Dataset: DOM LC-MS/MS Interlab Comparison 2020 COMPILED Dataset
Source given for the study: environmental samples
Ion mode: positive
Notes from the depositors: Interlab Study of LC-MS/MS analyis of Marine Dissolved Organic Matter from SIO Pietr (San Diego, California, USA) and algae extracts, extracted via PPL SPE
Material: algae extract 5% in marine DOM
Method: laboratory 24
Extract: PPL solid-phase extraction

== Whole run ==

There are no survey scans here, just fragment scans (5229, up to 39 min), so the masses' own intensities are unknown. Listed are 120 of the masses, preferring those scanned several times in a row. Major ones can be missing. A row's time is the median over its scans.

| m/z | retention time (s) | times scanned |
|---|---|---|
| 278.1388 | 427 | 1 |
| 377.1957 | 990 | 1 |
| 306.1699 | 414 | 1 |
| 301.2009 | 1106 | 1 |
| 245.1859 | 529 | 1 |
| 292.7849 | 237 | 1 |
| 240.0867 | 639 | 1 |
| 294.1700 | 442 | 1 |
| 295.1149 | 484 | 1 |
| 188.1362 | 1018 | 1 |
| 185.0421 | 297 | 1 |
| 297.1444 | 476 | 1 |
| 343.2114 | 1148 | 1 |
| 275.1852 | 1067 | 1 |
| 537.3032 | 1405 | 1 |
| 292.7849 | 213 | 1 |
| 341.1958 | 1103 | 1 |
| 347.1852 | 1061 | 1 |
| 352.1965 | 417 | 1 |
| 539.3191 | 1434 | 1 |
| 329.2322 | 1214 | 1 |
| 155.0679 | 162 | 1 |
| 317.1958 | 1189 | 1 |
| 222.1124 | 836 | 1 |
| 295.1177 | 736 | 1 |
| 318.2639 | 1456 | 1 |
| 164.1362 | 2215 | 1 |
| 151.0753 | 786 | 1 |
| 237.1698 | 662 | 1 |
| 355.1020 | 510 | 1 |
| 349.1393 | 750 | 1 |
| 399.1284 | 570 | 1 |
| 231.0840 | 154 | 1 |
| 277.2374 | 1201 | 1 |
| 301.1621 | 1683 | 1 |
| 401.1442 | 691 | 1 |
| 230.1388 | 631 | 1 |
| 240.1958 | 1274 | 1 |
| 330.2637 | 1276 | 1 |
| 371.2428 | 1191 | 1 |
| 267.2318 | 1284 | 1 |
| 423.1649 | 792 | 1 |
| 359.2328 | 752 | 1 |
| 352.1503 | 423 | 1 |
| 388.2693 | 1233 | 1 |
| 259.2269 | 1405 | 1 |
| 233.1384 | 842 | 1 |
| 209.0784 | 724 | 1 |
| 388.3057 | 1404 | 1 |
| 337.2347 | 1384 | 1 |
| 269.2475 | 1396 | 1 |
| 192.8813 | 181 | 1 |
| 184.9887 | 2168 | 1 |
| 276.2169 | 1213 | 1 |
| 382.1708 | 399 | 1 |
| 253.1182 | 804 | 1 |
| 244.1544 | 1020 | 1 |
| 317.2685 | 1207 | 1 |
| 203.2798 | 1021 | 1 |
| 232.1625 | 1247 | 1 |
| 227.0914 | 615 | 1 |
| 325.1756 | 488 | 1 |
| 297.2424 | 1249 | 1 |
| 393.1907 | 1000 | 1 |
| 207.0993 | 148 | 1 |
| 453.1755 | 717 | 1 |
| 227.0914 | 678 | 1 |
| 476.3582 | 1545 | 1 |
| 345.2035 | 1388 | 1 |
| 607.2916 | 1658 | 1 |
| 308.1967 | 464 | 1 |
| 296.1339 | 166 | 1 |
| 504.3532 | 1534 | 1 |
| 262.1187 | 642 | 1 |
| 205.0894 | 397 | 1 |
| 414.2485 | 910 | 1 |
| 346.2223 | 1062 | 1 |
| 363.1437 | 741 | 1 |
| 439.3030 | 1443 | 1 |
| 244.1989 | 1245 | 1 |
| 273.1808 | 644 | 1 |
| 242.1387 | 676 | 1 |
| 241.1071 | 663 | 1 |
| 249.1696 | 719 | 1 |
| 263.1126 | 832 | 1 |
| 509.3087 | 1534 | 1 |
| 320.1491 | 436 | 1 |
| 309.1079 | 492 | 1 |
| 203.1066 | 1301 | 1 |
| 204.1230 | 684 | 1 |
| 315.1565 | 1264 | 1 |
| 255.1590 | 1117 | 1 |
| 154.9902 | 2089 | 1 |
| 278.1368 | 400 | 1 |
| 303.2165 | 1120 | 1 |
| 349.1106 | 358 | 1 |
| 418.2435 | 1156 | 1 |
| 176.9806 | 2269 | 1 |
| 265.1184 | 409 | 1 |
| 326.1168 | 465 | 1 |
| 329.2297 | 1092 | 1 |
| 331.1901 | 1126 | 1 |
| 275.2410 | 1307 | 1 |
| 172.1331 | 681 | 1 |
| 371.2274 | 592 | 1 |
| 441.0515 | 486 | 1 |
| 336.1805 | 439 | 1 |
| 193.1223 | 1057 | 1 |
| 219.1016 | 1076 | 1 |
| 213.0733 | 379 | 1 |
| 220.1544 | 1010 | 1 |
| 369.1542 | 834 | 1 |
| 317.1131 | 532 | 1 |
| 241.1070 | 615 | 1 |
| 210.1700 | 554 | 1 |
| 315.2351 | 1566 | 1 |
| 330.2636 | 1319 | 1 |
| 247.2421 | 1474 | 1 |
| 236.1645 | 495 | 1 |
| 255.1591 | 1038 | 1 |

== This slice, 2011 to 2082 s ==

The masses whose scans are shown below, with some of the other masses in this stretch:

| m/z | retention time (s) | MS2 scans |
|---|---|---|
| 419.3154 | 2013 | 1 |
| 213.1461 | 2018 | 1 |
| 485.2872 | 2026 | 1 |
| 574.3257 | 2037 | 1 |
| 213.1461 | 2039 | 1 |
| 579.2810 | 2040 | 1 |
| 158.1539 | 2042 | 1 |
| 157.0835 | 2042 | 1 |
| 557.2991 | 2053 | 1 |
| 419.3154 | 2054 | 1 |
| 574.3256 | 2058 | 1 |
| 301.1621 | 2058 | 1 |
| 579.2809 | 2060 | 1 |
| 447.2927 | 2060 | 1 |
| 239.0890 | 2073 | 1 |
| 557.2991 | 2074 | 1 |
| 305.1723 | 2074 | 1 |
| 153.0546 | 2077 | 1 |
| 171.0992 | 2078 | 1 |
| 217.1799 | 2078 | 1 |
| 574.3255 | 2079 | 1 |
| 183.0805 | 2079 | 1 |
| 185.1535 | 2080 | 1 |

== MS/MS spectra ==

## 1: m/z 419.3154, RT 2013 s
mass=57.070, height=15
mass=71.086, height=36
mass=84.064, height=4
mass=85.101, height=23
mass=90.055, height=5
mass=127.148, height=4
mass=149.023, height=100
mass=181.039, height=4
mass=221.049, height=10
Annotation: Ranked ion formulas (unconfirmed): C26H43O4+, score 0.85. Assuming C26H43O4+: fragment formulas: 149.023 C8H5O3+, 127.148 C9H19+, 85.101 C6H13+, 71.086 C5H11+, 57.070 C4H9+.

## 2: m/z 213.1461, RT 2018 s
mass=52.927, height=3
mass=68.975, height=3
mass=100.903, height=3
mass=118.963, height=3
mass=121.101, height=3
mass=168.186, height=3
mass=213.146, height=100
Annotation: Ion formula C10H22NaO3+; adduct and structure open. Another ion of the same compound would help confirm this.

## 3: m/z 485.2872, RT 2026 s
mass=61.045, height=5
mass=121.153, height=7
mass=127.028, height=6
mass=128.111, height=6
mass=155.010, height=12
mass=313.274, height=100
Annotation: Tentatively the lipid LPG 16:0 (C22H45O9P, [M+H]+). Confidence 0.51.
Assigned peaks:
155.010 C3H8O5P+
313.274 C19H37O3+

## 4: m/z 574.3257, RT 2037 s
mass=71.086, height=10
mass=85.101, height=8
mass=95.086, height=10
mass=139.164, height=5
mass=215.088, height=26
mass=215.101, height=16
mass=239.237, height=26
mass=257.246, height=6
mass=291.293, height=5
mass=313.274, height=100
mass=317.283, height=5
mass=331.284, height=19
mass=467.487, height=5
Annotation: Tentatively the lipid SQMG 16:0 (C25H48O11S, [M+NH4]+). Confidence 0.55.
Assigned peaks:
71.086 C5H11+
85.101 C6H13+
95.086 C7H11+
239.237 C16H31O+
313.274 C19H37O3+
317.283 C22H37O+
331.284 C19H39O4+

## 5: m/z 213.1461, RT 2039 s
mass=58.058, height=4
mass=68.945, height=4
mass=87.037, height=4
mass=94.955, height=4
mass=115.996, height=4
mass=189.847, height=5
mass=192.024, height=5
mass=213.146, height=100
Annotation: Ion formula C10H22NaO3+; adduct and structure open. Another ion of the same compound would help confirm this.

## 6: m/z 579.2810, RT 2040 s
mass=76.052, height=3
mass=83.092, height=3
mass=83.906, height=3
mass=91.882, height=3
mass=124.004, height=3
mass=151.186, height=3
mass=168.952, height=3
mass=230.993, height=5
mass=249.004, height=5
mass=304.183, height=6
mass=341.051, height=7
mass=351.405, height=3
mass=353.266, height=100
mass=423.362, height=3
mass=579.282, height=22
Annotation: Probably SQMG 16:0, C25H48O11S, as [M+Na]+. Confidence 0.85.
Assigned peaks:
341.051 C9H18NaO10S+
353.266 C19H38NaO4+
579.282 C25H48NaO11S+ (precursor)

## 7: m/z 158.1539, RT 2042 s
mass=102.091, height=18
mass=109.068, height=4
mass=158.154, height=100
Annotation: Likely formula C9H19NO ([M+H]+, ion C9H20NO+). This scan alone may not settle the call. Confidence 0.85.
Assigned peaks:
102.091 C5H12NO+
158.154 C9H20NO+ (precursor)

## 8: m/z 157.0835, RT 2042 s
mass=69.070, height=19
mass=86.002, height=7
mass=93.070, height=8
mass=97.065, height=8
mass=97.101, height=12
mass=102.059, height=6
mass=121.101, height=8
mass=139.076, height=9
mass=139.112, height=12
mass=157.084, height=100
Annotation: Tentative composition C6H14NaO3+. The call may need more than this one scan.

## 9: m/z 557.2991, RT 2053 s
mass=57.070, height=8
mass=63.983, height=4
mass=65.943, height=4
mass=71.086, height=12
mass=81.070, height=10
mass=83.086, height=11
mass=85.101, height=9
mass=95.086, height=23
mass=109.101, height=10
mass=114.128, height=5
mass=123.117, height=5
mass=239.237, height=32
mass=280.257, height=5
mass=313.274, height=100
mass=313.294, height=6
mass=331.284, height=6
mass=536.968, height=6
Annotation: Probably SQMG 16:0, C25H48O11S, as [M+H]+. Confidence 0.73.
Assigned peaks:
57.070 C4H9+
71.086 C5H11+
81.070 C6H9+
83.086 C6H11+
85.101 C6H13+
95.086 C7H11+
109.101 C8H13+
123.117 C9H15+
239.237 C16H31O+
313.274 C19H37O3+
331.284 C19H39O4+

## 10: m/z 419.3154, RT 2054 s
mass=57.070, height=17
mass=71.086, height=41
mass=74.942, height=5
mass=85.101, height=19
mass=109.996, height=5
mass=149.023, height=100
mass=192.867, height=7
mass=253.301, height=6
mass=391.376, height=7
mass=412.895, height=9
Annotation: Ranked ion formulas (unconfirmed): C26H43O4+, score 0.72. Top candidate: [M+H]+ of C26H42O4. Assuming C26H43O4+: peaks explained: 149.023 C8H5O3+, 85.101 C6H13+, 71.086 C5H11+, 57.070 C4H9+. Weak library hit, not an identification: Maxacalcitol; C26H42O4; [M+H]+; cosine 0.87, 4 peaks.

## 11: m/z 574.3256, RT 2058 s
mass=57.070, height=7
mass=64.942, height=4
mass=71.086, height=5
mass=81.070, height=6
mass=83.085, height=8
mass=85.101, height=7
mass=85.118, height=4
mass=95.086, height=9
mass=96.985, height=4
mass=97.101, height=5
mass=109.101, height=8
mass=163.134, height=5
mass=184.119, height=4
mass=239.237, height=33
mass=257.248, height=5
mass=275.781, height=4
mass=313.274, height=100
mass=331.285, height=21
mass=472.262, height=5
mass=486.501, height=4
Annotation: Tentatively the lipid SQMG 16:0 (C25H48O11S, [M+NH4]+). Confidence 0.57.
Assigned peaks:
57.070 C4H9+
71.086 C5H11+
81.070 C6H9+
83.085 C6H11+
85.101 C6H13+
95.086 C7H11+
97.101 C7H13+
109.101 C8H13+
239.237 C16H31O+
257.248 C16H33O2+
313.274 C19H37O3+
331.285 C19H39O4+

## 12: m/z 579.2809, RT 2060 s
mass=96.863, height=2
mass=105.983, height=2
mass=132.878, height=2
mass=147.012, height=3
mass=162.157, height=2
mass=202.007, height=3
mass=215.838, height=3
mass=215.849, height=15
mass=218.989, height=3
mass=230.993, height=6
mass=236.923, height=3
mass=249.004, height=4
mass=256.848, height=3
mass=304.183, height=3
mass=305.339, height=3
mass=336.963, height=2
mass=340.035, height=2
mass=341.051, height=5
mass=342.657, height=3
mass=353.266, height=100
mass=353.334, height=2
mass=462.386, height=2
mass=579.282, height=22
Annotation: Tentatively the lipid SQMG 16:0 (C25H48O11S, [M+Na]+). This scan alone may not settle the call. Confidence 0.70.
Assigned peaks:
341.051 C9H18NaO10S+
353.266 C19H38NaO4+
579.282 C25H48NaO11S+ (precursor)

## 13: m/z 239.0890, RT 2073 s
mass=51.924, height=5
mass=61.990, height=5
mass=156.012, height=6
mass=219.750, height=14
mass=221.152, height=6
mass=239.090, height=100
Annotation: Tentative composition C10H16NaO5+. Another ion of the same compound would help confirm this.

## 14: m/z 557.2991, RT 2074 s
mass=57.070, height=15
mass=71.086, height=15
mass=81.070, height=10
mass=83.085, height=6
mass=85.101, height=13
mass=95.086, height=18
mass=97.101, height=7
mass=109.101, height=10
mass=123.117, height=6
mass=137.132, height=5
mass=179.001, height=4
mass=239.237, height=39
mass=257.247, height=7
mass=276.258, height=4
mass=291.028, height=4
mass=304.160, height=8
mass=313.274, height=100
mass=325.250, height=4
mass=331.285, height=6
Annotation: Probably SQMG 16:0, C25H48O11S, as [M+H]+. Confidence 0.74.
Assigned peaks:
57.070 C4H9+
71.086 C5H11+
81.070 C6H9+
83.085 C6H11+
85.101 C6H13+
95.086 C7H11+
97.101 C7H13+
109.101 C8H13+
123.117 C9H15+
137.132 C10H17+
179.001 C5H7O5S+
239.237 C16H31O+
257.247 C16H33O2+
313.274 C19H37O3+
331.285 C19H39O4+

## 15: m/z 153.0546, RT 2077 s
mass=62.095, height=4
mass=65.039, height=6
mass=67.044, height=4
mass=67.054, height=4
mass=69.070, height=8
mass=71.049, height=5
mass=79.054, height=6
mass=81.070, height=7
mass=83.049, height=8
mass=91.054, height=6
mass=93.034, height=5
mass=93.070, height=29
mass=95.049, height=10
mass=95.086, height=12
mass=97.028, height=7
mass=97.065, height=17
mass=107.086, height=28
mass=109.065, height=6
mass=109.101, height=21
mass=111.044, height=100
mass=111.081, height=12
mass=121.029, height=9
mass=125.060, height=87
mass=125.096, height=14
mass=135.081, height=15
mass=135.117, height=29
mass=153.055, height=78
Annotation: Likely formula C8H8O3 ([M+H]+, ion C8H9O3+). Confidence 0.74.
Assigned peaks:
65.039 C5H5+
69.070 C5H9+
71.049 C4H7O+
79.054 C6H7+
81.070 C6H9+
83.049 C5H7O+
91.054 C7H7+
93.034 C6H5O+
95.049 C6H7O+
97.028 C5H5O2+
97.065 C6H9O+
109.065 C7H9O+
111.044 C6H7O2+
121.029 C7H5O2+
125.060 C7H9O2+
153.055 C8H9O3+ (precursor)

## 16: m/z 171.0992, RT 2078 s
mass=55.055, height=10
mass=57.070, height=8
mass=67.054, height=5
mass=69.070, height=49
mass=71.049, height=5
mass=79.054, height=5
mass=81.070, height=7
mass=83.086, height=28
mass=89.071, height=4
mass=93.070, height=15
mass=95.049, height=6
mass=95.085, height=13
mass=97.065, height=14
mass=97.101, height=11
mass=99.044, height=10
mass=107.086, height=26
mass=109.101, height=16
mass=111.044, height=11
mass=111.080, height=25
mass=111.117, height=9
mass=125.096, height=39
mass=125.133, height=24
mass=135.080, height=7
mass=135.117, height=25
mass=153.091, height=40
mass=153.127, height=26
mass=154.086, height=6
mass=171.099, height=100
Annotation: By mass alone: 111.044 C6H7O2+, 99.044 C5H7O2+, 97.065 C6H9O+, 95.049 C6H7O+, 57.070 C4H9+.

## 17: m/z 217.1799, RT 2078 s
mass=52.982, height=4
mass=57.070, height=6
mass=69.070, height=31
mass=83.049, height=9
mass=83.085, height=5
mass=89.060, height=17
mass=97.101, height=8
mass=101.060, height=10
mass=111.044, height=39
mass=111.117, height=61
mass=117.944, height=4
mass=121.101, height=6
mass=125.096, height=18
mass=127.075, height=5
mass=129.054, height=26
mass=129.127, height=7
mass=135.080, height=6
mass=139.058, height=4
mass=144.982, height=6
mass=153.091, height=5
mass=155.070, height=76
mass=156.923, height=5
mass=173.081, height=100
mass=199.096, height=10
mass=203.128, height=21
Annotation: Likely formula C12H24O3 ([M+H]+, ion C12H25O3+).

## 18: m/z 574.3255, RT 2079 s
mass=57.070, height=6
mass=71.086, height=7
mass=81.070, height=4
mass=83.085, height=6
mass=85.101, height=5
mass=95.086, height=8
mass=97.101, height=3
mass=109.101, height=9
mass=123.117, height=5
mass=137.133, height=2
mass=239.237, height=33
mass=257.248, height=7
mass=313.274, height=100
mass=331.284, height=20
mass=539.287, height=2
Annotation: Tentatively the lipid SQMG 16:0 (C25H48O11S, [M+NH4]+). Confidence 0.59.
Assigned peaks:
57.070 C4H9+
71.086 C5H11+
81.070 C6H9+
83.085 C6H11+
85.101 C6H13+
95.086 C7H11+
109.101 C8H13+
123.117 C9H15+
239.237 C16H31O+
257.248 C16H33O2+
313.274 C19H37O3+
331.284 C19H39O4+

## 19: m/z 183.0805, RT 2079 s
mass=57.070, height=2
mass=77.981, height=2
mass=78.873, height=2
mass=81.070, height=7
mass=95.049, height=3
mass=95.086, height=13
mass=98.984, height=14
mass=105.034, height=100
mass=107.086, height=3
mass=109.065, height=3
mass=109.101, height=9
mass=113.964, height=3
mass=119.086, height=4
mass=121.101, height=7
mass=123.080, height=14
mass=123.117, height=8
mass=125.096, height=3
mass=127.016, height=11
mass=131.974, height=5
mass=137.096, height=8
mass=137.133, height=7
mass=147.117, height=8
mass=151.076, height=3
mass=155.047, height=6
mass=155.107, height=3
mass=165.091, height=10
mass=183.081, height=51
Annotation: Likely formula C13H10O ([M+H]+, ion C13H11O+). Confidence 0.98.
Assigned peaks:
105.034 C7H5O+
183.081 C13H11O+ (precursor)
Candidates for C13H10O [M+H]+, with the chance of each:
Benzophenone, O=C(c1ccccc1)c1ccccc1 (0.36)
something else (0.64)

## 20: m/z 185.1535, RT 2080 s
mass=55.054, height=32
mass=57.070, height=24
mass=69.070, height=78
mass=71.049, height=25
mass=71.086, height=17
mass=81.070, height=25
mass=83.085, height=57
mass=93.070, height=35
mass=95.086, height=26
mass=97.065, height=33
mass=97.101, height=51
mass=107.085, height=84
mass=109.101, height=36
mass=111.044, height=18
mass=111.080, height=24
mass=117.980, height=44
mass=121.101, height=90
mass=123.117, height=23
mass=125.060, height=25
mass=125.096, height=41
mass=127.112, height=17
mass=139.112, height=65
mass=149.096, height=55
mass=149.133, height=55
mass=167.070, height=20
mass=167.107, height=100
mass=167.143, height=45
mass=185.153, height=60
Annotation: Ion formula C11H21O2+; adduct and structure open. Confidence 1.00.
Assigned peaks:
55.054 C4H7+
57.070 C4H9+
69.070 C5H9+
71.049 C4H7O+
71.086 C5H11+
81.070 C6H9+
83.085 C6H11+
93.070 C7H9+
95.086 C7H11+
97.065 C6H9O+
97.101 C7H13+
107.085 C8H11+
109.101 C8H13+
111.080 C7H11O+
121.101 C9H13+
123.117 C9H15+
125.096 C8H13O+
127.112 C8H15O+
139.112 C9H15O+
149.133 C11H17+
167.143 C11H19O+
185.153 C11H21O2+ (precursor)

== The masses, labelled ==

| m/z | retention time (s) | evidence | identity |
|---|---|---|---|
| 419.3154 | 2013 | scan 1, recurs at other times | unknown (perhaps background, or a peak's tail) |
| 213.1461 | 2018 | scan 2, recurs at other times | probably C10H22NaO3+ (perhaps background, or a peak's tail) |
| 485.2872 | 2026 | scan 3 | tentatively LPG 16:0, C22H45O9P [M+H]+ |
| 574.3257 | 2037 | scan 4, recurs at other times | tentatively SQMG 16:0, C25H48O11S [M+NH4]+ (perhaps background, or a peak's tail) |
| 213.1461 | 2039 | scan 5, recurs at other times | probably C10H22NaO3+ (perhaps background, or a peak's tail) |
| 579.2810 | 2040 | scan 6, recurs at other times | likely SQMG 16:0, C25H48O11S [M+Na]+ (perhaps background, or a peak's tail) |
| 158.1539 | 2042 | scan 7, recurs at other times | probably C9H19NO [M+H]+ (perhaps background, or a peak's tail) |
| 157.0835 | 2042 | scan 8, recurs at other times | tentatively C6H14NaO3+ (perhaps background, or a peak's tail) |
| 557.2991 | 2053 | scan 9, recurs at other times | likely SQMG 16:0, C25H48O11S [M+H]+ (perhaps background, or a peak's tail) |
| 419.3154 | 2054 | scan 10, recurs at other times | unknown (perhaps background, or a peak's tail) |
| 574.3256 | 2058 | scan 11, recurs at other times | tentatively SQMG 16:0, C25H48O11S [M+NH4]+ (perhaps background, or a peak's tail) |
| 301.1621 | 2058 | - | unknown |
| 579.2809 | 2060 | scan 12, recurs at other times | tentatively SQMG 16:0, C25H48O11S [M+Na]+ (perhaps background, or a peak's tail) |
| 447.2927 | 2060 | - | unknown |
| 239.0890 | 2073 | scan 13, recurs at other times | tentatively C10H16NaO5+ (perhaps background, or a peak's tail) |
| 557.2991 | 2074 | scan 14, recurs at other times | likely SQMG 16:0, C25H48O11S [M+H]+ (perhaps background, or a peak's tail) |
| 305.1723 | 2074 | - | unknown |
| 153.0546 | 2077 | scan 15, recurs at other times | probably C8H8O3 [M+H]+ (perhaps background, or a peak's tail) |
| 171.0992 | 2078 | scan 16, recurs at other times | unknown (perhaps background, or a peak's tail) |
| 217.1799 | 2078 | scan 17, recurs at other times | probably C12H24O3 [M+H]+ (perhaps background, or a peak's tail) |
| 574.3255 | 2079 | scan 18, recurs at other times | tentatively SQMG 16:0, C25H48O11S [M+NH4]+ (perhaps background, or a peak's tail) |
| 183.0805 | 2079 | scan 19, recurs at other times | probably C13H10O [M+H]+ (perhaps background, or a peak's tail) |
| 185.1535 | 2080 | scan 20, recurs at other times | C11H21O2+ (perhaps background, or a peak's tail) |